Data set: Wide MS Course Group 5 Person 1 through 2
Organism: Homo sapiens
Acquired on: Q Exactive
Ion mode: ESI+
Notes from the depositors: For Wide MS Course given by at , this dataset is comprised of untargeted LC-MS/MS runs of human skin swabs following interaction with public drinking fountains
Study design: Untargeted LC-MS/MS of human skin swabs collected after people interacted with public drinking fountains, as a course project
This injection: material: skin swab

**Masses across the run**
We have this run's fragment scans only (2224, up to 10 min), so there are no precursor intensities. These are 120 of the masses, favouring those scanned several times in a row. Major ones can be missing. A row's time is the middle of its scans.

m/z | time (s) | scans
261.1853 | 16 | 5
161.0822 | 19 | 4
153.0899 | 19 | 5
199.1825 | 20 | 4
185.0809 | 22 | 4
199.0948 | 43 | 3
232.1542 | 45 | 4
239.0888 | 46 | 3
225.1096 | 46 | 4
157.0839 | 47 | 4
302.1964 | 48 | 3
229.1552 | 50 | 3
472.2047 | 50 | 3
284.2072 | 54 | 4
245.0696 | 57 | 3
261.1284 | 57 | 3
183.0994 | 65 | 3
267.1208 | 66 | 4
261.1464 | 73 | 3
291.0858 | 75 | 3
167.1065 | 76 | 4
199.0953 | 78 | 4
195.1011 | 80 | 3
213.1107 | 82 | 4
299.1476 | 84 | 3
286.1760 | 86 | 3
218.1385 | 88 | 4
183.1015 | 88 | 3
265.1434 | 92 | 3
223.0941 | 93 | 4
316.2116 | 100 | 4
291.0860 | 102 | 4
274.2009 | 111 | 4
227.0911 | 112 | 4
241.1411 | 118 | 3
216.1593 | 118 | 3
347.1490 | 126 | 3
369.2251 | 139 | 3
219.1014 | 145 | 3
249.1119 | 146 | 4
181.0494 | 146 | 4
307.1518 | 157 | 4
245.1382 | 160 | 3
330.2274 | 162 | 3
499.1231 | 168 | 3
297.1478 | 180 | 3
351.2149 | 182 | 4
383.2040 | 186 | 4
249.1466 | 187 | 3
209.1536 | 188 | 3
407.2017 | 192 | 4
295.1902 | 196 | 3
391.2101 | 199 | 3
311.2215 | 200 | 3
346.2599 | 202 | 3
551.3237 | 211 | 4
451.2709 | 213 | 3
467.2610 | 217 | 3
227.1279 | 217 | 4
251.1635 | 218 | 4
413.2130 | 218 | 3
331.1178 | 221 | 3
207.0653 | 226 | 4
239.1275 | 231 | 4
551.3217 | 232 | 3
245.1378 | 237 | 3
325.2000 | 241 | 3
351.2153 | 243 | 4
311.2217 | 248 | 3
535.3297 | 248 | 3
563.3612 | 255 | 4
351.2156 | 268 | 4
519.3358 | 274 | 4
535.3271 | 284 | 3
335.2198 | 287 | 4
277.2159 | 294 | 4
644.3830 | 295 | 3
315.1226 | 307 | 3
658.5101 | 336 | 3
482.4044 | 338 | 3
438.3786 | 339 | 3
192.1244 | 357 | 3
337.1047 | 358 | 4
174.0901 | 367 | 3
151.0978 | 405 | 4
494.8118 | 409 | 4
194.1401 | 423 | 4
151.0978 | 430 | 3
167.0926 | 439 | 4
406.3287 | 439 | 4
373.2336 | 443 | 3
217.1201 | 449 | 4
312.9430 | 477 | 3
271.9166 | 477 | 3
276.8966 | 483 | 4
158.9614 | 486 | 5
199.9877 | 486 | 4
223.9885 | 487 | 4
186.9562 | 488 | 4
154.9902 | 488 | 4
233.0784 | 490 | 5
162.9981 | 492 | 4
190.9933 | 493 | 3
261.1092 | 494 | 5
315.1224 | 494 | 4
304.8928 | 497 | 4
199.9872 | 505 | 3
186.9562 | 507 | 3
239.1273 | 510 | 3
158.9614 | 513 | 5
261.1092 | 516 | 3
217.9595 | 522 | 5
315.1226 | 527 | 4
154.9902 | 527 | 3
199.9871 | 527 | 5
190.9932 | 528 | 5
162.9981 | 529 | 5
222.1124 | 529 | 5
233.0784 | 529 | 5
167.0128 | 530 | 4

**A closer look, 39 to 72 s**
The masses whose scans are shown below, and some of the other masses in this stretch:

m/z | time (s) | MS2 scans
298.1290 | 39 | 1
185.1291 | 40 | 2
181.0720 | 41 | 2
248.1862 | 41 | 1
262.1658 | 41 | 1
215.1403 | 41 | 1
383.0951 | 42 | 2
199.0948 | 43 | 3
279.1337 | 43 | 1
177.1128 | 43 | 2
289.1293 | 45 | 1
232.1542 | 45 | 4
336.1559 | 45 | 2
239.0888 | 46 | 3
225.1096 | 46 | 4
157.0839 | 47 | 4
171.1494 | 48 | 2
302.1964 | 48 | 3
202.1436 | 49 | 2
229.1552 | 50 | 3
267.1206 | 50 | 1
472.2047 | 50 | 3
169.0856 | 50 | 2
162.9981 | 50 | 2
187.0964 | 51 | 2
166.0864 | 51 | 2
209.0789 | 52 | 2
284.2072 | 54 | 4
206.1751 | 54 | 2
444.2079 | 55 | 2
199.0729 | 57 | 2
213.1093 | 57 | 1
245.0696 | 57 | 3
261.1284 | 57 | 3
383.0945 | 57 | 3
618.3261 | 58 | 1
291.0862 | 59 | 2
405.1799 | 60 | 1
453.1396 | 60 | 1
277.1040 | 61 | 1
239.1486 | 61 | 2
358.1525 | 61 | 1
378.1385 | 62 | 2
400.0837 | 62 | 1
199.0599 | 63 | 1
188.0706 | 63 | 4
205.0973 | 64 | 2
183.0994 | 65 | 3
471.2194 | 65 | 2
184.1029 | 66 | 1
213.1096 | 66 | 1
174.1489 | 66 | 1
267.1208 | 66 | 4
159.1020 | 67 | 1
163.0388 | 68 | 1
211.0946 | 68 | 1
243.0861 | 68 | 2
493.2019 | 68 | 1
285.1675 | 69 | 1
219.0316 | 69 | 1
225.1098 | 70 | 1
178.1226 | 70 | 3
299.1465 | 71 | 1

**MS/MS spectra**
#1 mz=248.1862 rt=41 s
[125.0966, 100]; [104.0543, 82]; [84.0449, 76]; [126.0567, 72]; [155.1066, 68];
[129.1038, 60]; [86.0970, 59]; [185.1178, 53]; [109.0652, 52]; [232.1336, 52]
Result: Tentative composition C12H26NO4+. A better scan would help confirm this.

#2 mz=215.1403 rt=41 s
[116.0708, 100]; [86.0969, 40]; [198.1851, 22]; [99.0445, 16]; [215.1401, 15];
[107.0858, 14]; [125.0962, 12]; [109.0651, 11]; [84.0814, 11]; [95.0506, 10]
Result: Losses from the precursor: C5H7NO3 to 86.0969. Low-mass fragments fit 116.0708 C5H10NO2+, 109.0651 C7H9O+, 107.0858 C8H11+, 99.0445 C5H7O2+, 86.0969 C5H12N+, 84.0814 C5H10N+. Commonly read as 86.0969 (leucine or isoleucine immonium), though other structures fit. No confident formula. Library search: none.

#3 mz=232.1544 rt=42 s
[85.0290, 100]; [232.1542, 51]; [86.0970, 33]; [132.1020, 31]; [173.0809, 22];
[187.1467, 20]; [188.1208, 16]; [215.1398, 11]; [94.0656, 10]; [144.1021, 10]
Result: acylcarnitine; CAR 4:0; C11H21NO4; [M+H]+.
Fragment ions: 85.0290: C4H5O2+ loss of C7H17NO2; 86.0970: C5H12N+ loss of C6H10O4; 94.0656: C6H8N+; 132.1020: C6H14NO2+ loss of C5H8O2; 144.1021: C7H14NO2+ loss of C4H8O2; 173.0809: C8H13O4+ loss of C3H9N; 232.1542: C11H22NO4+ precursor

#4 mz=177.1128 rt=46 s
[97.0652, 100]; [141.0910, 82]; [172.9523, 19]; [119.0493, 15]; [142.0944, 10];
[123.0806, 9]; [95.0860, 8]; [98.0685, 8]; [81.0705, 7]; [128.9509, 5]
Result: Likely formula C8H16O4 ([M+H]+, ion C8H17O4+).
Possible structures for C8H16O4 [M+H]+ (probability): CC(O)C1(O)CCC(O)OC1C (in silico) 18%; 2,3-Dihydropyrenophorolic acid, CC(O)CCC(O)CCC(=O)O 4%; none of these 78%
Fragment ions: 81.0705: C6H9+; 95.0860: C7H11+; 97.0652: C6H9O+; 141.0910: C8H13O2+ loss of 2 H2O

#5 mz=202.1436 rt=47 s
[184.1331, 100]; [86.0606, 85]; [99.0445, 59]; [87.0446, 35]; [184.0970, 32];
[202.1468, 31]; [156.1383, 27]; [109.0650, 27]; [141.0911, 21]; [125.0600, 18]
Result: Likely formula C10H19NO3 ([M+H]+, ion C10H20NO3+).
Fragment ions: 86.0606: C4H8NO+ loss of C6H12O2; 87.0446: C4H7O2+ loss of C6H13NO; 99.0445: C5H7O2+ loss of C5H13NO; 109.0650: C7H9O+; 125.0600: C7H9O2+; 141.0911: C8H13O2+ loss of C2H7NO; 156.1383: C9H18NO+ loss of CH2O2; 184.1331: C10H18NO2+ loss of H2O

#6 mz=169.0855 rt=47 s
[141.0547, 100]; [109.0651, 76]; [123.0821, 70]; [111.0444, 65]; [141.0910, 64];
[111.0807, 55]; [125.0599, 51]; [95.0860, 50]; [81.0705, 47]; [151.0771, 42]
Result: Losses from the precursor: CO to 141.0910, C2H4 to 141.0547, C2H4O2 to 109.0651, C2H2O3 to 95.0860. Low-mass fragments fit 141.0910 C8H13O2+, 141.0547 C7H9O3+, 125.0599 C7H9O2+, 111.0807 C7H11O+, 111.0444 C6H7O2+, 109.0651 C7H9O+, 95.0860 C7H11+, 81.0705 C6H9+. No confident formula. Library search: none.

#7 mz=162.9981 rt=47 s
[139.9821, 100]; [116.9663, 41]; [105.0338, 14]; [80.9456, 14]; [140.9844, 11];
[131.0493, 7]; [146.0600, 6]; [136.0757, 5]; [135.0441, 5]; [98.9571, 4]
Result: Reads as inorganic or metal-containing ion.

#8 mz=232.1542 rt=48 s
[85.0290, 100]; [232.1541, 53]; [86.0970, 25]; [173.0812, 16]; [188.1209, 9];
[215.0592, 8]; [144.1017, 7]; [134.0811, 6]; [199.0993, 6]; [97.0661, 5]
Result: acylcarnitine; CAR 4:0; C11H21NO4; [M+H]+. Branching and the place of the chain on the backbone are not determined.
Fragment ions: 85.0290: C4H5O2+ loss of C7H17NO2; 86.0970: C5H12N+ loss of C6H10O4; 134.0811: C5H12NO3+ loss of C6H10O; 144.1017: C7H14NO2+ loss of C4H8O2; 173.0812: C8H13O4+ loss of C3H9N; 232.1541: C11H22NO4+ precursor

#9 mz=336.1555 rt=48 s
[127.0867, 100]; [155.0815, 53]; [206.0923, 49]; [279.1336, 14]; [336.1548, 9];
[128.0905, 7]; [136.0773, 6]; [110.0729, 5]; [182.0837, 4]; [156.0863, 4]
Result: [M+H]+ of C16H21N3O5; a weak lead is Gly-Pro-Tyr, NCC(=O)N1CCCC1C(=O)NC(Cc1ccc(O)cc1)C(=O)O or something close to it.
Fragment ions: 127.0867: C6H11N2O+; 155.0815: C7H11N2O2+ loss of C9H11NO3; 206.0923: C10H12N3O2+ loss of C6H10O3; 279.1336: C14H19N2O4+ loss of C2H3NO; 336.1548: C16H22N3O5+ precursor

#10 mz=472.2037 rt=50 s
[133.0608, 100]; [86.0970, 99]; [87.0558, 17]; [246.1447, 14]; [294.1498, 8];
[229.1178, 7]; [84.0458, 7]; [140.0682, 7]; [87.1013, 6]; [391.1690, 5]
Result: Tentative composition C19H30N5O9+.
Possible structures for C19H29N5O9 [M+H]+ (probability): CC(C)CC(NC(=O)C(CC(=O)O)NC(=O)C1CCC(=O)N1)C(=O)NC(CC(N)=O)C(=O)O (in silico) 15%; none of these 85%
Fragment ions: 86.0970: C5H12N+; 87.0558: C3H7N2O+; 133.0608: C4H9N2O3+; 229.1178: C10H17N2O4+; 246.1447: C10H20N3O4+

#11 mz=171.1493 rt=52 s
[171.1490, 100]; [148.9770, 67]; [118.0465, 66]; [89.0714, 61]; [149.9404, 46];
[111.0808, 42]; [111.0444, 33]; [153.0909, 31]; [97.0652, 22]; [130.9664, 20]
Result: Tentative composition C9H19N2O+. The call may need more than this one scan. Much of the strong signal is not assigned to this ion.

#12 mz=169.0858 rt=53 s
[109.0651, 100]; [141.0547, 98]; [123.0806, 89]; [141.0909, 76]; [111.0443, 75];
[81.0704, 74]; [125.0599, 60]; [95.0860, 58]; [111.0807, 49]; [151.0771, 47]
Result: Ion formula C9H13O3+; adduct and structure open.
Fragment ions: 81.0704: C6H9+ loss of C3H4O3; 95.0860: C7H11+ loss of C2H2O3; 109.0651: C7H9O+ loss of C2H4O2; 111.0443: C6H7O2+ loss of C3H6O; 111.0807: C7H11O+ loss of C2H2O2; 125.0599: C7H9O2+ loss of C2H4O; 141.0547: C7H9O3+ loss of C2H4; 141.0909: C8H13O2+ loss of CO

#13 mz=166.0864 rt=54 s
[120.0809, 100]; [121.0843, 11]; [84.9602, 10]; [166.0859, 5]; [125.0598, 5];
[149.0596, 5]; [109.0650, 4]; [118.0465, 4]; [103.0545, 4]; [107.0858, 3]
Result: Ion formula C9H12NO2+; adduct and structure open.
Fragment ions: 109.0650: C7H9O+ loss of C2H3NO; 120.0809: C8H10N+ loss of CH2O2; 125.0598: C7H9O2+ loss of C2H3N; 149.0596: C9H9O2+ loss of NH3; 166.0859: C9H12NO2+ precursor

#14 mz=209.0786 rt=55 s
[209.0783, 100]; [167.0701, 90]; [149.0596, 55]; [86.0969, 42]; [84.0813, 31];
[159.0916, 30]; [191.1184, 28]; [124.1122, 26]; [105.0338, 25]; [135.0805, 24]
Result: No confident formula. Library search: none.

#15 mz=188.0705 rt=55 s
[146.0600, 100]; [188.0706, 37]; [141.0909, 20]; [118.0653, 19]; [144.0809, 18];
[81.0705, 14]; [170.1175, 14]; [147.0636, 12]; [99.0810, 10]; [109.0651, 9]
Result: Ion formula C11H10NO2+; adduct and structure open.
Fragment ions: 118.0653: C8H8N+ loss of C3H2O2; 144.0809: C10H10N+ loss of CO2; 146.0600: C9H8NO+ loss of C2H2O; 188.0706: C11H10NO2+ precursor

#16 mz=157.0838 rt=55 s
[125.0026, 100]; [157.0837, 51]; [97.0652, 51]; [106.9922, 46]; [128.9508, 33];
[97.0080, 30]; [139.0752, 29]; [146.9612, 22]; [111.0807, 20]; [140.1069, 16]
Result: Tentative composition C6H14NaO3+. The call may need more than this one scan. Much of the strong signal is not assigned to this ion.

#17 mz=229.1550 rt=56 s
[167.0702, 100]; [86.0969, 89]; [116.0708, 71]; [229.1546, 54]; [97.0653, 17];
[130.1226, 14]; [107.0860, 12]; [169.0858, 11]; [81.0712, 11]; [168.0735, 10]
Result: Likely formula C11H20N2O3 ([M+H]+, ion C11H21N2O3+). Likely class: Carboxylic acids and derivatives. A better scan would help confirm this.
Possible structures for C11H20N2O3 [M+H]+ (probability): Leucylproline, CC(C)CC(N)C(=O)N1CCCC1C(=O)O 8%; H-Ile-Pro-OH, CCC(C)C(N)C(=O)N1CCCC1C(=O)O 3%; none of these 89%
Fragment ions: 86.0969: C5H12N+ loss of C6H9NO3; 97.0653: C6H9O+ loss of C5H12N2O2; 107.0860: C8H11+ loss of C3H10N2O3; 116.0708: C5H10NO2+ loss of C6H11NO; 130.1226: C7H16NO+ loss of C4H5NO2; 169.0858: C9H13O3+ loss of C2H8N2; 229.1546: C11H21N2O3+ precursor

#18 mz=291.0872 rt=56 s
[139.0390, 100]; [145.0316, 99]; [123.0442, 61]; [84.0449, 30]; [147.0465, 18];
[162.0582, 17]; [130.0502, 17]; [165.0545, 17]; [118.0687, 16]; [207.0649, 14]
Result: Ion formula C15H15O6+; adduct and structure open. A better scan would help confirm this. Much of the strong signal is not assigned to this ion.

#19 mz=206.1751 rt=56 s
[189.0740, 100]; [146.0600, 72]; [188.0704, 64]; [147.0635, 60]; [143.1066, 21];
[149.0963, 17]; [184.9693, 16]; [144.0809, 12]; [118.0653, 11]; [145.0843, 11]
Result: Tentative composition C10H24NO3+. Much of the strong signal is not assigned to this ion.

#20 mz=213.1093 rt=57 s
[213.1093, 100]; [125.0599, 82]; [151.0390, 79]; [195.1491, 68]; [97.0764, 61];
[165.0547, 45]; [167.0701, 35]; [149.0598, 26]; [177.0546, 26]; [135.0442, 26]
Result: Tentative composition C9H18NaO4+. The call may need more than this one scan. Much of the strong signal is not assigned to this ion.

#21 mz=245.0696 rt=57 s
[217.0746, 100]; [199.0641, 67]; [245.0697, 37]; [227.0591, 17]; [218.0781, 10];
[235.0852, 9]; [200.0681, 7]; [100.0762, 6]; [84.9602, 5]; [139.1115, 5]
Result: Reads as metal adduct ion.

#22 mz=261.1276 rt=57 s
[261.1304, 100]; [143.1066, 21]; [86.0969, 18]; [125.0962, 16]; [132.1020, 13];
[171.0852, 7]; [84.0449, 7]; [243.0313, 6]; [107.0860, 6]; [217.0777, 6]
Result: Low-mass fragments fit 132.1020 C6H14NO2+, 107.0860 C8H11+, 86.0969 C5H12N+, 84.0449 C4H6NO+. Commonly read as 86.0969 (leucine or isoleucine immonium), 84.0449 (glutamate or glutamine fragment), though other structures fit. Tentative formulas, best first: C11H21N2O3S+, score 0.13. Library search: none.

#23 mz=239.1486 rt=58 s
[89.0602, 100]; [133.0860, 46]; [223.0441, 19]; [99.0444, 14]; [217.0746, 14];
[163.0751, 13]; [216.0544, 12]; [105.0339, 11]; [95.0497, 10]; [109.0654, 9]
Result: Tentatively pentaethylene glycol, OCCOCCOCCOCCOCCO (C10H22O6, [M+H]+).
Possible structures for C10H22O6 [M+H]+ (probability): pentaethylene glycol, OCCOCCOCCOCCOCCO 52%; none of these 48%
Fragment ions: 89.0602: C4H9O2+ loss of C6H14O4; 95.0497: C6H7O+; 99.0444: C5H7O2+; 105.0339: C7H5O+; 109.0654: C7H9O+; 133.0860: C6H13O3+ loss of C4H10O3

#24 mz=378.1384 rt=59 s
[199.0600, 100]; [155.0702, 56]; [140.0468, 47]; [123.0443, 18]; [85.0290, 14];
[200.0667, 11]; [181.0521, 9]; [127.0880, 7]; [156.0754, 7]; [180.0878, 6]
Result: [M+NH4]+ of C15H20O10: Glucosyringic acid, COc1cc(C(=O)O)cc(OC)c1OC1OC(CO)C(O)C(O)C1O, or an isomer much like it. Likely class: Tannins.
Possible structures for C15H20O10 [M+NH4]+ (probability): Glucosyringic acid, COc1cc(C(=O)O)cc(OC)c1OC1OC(CO)C(O)C(O)C1O 40%; Benzoic acid + 1O, 2MeO, O-Hex, COc1cc(C(=O)OC2OC(CO)C(O)C(O)C2O)cc(OC)c1O 12%; none of these 48%
Fragment ions: 85.0290: C4H5O2+; 123.0443: C7H7O2+; 140.0468: C7H8O3+•; 155.0702: C8H11O3+; 180.0878: C6H14NO5+ loss of C9H10O5; 199.0600: C9H11O5+ loss of C6H13NO5

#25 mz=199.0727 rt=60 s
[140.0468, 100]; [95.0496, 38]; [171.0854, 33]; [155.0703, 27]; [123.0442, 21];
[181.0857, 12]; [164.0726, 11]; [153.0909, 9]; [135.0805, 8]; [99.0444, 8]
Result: Low-mass fragments fit 155.0703 C8H11O3+, 123.0442 C7H7O2+, 99.0444 C5H7O2+, 95.0496 C6H7O+. No confident formula. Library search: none.

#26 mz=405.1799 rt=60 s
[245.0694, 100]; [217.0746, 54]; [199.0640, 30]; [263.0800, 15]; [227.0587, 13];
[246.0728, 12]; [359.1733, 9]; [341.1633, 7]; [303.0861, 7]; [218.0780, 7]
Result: No confident formula. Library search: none.

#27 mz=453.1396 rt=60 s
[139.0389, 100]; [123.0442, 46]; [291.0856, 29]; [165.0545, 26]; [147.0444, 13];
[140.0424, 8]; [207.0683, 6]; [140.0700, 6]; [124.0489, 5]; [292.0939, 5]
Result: [M+H]+ of C21H24O11; a weak lead is Catechin 7-O-glucopyranoside, OCC1OC(Oc2cc(O)c3c(c2)OC(c2ccc(O)c(O)c2)C(O)C3)C(O)C(O)C1O or something close to it. Likely class: Flavonoids.
Fragment ions: 123.0442: C7H7O2+; 139.0389: C7H7O3+; 147.0444: C9H7O2+; 165.0545: C9H9O3+; 291.0856: C15H15O6+ loss of C6H10O5

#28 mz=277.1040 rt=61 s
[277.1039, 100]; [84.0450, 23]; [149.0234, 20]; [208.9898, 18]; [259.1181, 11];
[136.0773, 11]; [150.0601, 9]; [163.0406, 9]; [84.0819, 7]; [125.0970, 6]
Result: Appears at about the same time as scan 23, and together they fit one molecule, C10H22O6, as [M+H]+ there and [M+K]+ here. Without that clue: Tentative composition C10H17N2O7+. The call may need more than this one scan.

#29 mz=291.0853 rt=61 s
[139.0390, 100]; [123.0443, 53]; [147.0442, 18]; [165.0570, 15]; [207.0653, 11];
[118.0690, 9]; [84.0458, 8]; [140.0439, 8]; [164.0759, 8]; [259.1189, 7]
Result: [M+H]+, C15H14O6, OC1Cc2c(O)cc(O)cc2OC1c1ccc(O)c(O)c1, epicatechin [level 2] The spectrum does not separate it from 3`,4,4`,5,7-Pentahydroxyflavan (Oc1cc(O)c2c(c1)OC(c1ccc(O)c(O)c1)CC2O). Compound class: Phenylpropanoids and polyketides > Flavonoids.
Fragment ions: 123.0443: C7H7O2+ loss of C8H8O4; 139.0390: C7H7O3+ loss of C8H8O3; 147.0442: C9H7O2+ loss of C6H8O4; 207.0653: C11H11O4+ loss of C4H4O2

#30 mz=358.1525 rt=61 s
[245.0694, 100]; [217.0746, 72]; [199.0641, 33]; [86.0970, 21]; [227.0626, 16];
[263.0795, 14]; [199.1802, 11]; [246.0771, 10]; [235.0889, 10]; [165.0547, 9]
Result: Low-mass fragments fit 86.0970 C5H12N+. Commonly read as 86.0970 (leucine or isoleucine immonium), though other structures fit. No confident formula. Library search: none.

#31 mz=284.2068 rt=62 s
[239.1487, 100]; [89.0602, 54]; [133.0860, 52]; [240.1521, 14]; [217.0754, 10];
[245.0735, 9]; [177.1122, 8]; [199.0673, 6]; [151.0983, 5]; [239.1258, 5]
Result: Likely formula C12H26O6 ([M+NH4]+, ion C12H30NO6+). A better scan would help confirm this.
Fragment ions: 89.0602: C4H9O2+; 133.0860: C6H13O3+; 239.1487: C10H23O6+ loss of C2H7N

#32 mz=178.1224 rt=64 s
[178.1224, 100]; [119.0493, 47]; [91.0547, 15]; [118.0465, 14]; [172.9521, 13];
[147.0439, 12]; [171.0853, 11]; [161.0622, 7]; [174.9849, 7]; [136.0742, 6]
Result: Ion formula C11H16NO+; adduct and structure open.

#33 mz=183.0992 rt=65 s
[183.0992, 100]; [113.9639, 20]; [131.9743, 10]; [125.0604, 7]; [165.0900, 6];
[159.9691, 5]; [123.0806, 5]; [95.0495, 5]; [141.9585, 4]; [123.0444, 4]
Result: Losses from the precursor: H2O to 165.0900. Low-mass fragments fit 125.0604 C7H9O2+, 123.0444 C7H7O2+. No confident formula. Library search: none.

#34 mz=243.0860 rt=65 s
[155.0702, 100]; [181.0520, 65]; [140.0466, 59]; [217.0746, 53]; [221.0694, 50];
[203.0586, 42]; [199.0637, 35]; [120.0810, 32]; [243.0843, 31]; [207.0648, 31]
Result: Losses from the precursor: 2 H2O to 207.0648. Low-mass fragments fit 120.0810 C8H10N+. Commonly read as 120.0810 (phenylalanine immonium), though other structures fit. No confident formula. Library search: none.

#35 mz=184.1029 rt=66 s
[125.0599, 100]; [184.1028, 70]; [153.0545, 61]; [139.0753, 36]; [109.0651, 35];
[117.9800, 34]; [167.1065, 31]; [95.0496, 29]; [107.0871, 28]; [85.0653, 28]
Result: No confident formula. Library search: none.

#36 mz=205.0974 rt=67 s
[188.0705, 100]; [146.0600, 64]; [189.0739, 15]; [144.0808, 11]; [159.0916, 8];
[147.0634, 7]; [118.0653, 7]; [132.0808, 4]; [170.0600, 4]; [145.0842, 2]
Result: Putatively Tryptophan (C11H12N2O2, [M+H]+): NC(Cc1c[nH]c2ccccc12)C(=O)O Alternative with the same formula: O=C(O)CNCc1c[nH]c2ccccc12. Compound class: Organoheterocyclic compounds / Indoles and derivatives.
Fragment ions: 118.0653: C8H8N+ loss of C3H5NO2; 132.0808: C9H10N+ loss of C2H3NO2; 144.0808: C10H10N+ loss of CH3NO2; 146.0600: C9H8NO+ loss of C2H5NO; 159.0916: C10H11N2+ loss of CH2O2; 170.0600: C11H8NO+ loss of H2O + NH3; 188.0705: C11H10NO2+ loss of NH3

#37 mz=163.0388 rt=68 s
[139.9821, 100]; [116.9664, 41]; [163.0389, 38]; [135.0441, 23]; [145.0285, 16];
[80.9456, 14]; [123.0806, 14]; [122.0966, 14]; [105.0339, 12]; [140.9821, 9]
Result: Likely formula C9H6O3 ([M+H]+, ion C9H7O3+). Much of the strong signal is not assigned to this ion.

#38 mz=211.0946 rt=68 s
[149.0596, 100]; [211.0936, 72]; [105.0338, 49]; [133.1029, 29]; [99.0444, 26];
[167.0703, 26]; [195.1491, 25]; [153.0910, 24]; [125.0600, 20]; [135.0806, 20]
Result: Tentative composition C9H16NaO4+. The call may need more than this one scan.

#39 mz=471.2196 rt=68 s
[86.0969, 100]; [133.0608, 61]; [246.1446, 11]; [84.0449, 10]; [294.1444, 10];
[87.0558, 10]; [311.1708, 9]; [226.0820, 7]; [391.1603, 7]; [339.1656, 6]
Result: Likely formula C19H30N6O8 ([M+H]+, ion C19H31N6O8+). Likely class: Polypeptides.
Possible structures for C19H30N6O8 [M+H]+ (probability): CC(C)CC(NC(=O)C(CC(N)=O)NC(=O)C1CCC(=O)N1)C(=O)NC(CC(N)=O)C(=O)O (in silico) 20%; none of these 80%
Fragment ions: 84.0449: C4H6NO+; 86.0969: C5H12N+; 87.0558: C3H7N2O+; 133.0608: C4H9N2O3+; 226.0820: C9H12N3O4+; 246.1446: C10H20N3O4+; 294.1444: C14H20N3O4+ loss of C5H11N3O4; 339.1656: C15H23N4O5+ loss of C4H8N2O3; 391.1603: C18H23N4O6+

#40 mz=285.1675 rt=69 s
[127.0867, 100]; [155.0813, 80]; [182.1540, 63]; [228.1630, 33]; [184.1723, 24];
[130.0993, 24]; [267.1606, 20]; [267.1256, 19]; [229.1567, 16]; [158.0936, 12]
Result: Low-mass fragments fit 127.0867 C6H11N2O+. No confident formula. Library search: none.

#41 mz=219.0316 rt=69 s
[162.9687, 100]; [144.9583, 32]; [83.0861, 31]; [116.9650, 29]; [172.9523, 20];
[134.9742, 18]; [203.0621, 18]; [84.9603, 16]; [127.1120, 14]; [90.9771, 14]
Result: Losses from the precursor: C4H8 to 162.9687. Low-mass fragments fit 83.0861 C6H11+. No confident formula. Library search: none.

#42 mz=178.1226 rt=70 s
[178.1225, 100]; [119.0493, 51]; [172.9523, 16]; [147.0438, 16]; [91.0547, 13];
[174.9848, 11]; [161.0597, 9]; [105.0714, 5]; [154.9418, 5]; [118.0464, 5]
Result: Ion formula C11H16NO+; adduct and structure open.
Fragment ions: 91.0547: C7H7+ loss of C4H9NO; 119.0493: C8H7O+ loss of C3H9N; 178.1225: C11H16NO+ precursor

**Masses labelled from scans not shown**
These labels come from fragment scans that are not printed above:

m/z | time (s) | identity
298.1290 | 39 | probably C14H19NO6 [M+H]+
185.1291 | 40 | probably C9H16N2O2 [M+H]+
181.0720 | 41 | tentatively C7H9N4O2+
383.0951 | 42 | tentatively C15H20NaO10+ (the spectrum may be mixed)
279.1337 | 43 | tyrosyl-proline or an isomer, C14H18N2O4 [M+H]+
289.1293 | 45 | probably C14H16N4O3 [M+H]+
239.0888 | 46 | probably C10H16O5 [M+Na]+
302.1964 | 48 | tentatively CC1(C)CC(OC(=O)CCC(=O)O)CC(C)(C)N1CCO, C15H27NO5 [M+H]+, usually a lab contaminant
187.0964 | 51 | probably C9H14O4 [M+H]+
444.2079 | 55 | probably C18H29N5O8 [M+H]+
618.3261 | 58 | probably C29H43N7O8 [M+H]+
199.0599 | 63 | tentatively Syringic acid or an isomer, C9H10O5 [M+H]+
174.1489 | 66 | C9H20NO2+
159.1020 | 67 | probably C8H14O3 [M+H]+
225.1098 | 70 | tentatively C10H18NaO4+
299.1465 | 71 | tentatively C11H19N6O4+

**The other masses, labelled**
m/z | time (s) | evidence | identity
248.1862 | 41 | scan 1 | tentatively C12H26NO4+
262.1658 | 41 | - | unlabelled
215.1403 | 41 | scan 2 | unlabelled
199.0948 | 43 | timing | probably [M+Na]+ of the molecule that gives 177.1128 (C8H16O4)
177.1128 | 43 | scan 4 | probably C8H16O4 [M+H]+
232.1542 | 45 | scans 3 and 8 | CAR 4:0, C11H21NO4 [M+H]+
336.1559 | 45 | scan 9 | tentatively Gly-Pro-Tyr or an isomer, C16H21N3O5 [M+H]+
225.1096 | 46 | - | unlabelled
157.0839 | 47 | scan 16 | tentatively C6H14NaO3+ (the spectrum may be mixed)
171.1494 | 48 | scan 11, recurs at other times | tentatively C9H19N2O+ (the spectrum may be mixed) (perhaps background, or a peak's tail)
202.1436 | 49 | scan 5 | probably C10H19NO3 [M+H]+
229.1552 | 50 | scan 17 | probably C11H20N2O3 [M+H]+
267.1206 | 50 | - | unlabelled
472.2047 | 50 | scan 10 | tentatively C19H30N5O9+
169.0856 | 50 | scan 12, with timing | probably [M+H-H2O]+ of the molecule that gives 187.0964 (C9H14O4)
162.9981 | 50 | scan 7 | probably an inorganic or metal-containing ion
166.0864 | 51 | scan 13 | C9H12NO2+
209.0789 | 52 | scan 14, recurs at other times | unlabelled (perhaps background, or a peak's tail)
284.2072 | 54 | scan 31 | probably C12H26O6 [M+NH4]+
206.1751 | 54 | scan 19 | tentatively C10H24NO3+ (the spectrum may be mixed)
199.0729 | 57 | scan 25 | unlabelled
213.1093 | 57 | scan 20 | tentatively C9H18NaO4+ (the spectrum may be mixed)
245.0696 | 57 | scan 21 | probably a metal adduct ion
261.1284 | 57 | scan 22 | unlabelled
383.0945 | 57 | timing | probably [M+Na]+ of the molecule that gives 378.1385 (Glucosyringic acid or an isomer)
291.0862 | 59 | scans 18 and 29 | putatively epicatechin or an isomer, C15H14O6 [M+H]+
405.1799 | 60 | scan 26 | unlabelled
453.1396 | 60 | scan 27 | tentatively Catechin 7-O-glucopyranoside or an isomer, C21H24O11 [M+H]+
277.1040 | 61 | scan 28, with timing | tentatively C10H17N2O7+, though it may just be [M+K]+ of the molecule that gives 239.1486 (tentatively pentaethylene glycol), usually a lab contaminant
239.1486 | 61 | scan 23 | tentatively pentaethylene glycol, C10H22O6 [M+H]+, usually a lab contaminant
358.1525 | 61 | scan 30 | unlabelled
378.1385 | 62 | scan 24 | Glucosyringic acid or an isomer, C15H20O10 [M+NH4]+
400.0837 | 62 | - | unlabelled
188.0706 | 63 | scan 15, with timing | probably [M+H-NH3]+ of the molecule that gives 205.0973 (putatively Tryptophan or an isomer)
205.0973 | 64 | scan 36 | putatively Tryptophan or an isomer, C11H12N2O2 [M+H]+
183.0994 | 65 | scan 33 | unlabelled
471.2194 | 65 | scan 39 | probably C19H30N6O8 [M+H]+
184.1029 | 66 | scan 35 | unlabelled
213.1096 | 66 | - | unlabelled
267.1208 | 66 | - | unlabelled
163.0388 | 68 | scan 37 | probably C9H6O3 [M+H]+ (the spectrum may be mixed)
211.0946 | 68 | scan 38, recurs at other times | tentatively C9H16NaO4+ (perhaps background, or a peak's tail)
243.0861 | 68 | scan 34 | unlabelled
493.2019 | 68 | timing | probably [M+Na]+ of the molecule that gives 471.2194 (C19H30N6O8)
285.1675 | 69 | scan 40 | unlabelled
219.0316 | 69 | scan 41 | unlabelled
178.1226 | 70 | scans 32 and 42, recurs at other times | probably C11H16NO+ (perhaps background, or a peak's tail)

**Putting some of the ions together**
- At 43 s, 2 masses probably come from one molecule, C8H16O4: 177.1128 [M+H]+ and 199.0948 [M+Na]+.
- At 51 s, 2 masses probably come from one molecule, C9H14O4: 187.0964 [M+H]+ and 169.0856 [M+H-H2O]+.
- At 62 s, 2 masses probably come from one molecule, Glucosyringic acid or an isomer (C15H20O10): 378.1385 [M+NH4]+ and 383.0945 [M+Na]+.
- At 64 s, 2 masses probably come from one molecule, putatively Tryptophan or an isomer (C11H12N2O2): 205.0973 [M+H]+ and 188.0706 [M+H-NH3]+.
- At 65 s, 2 masses probably come from one molecule, C19H30N6O8: 471.2194 [M+H]+ and 493.2019 [M+Na]+.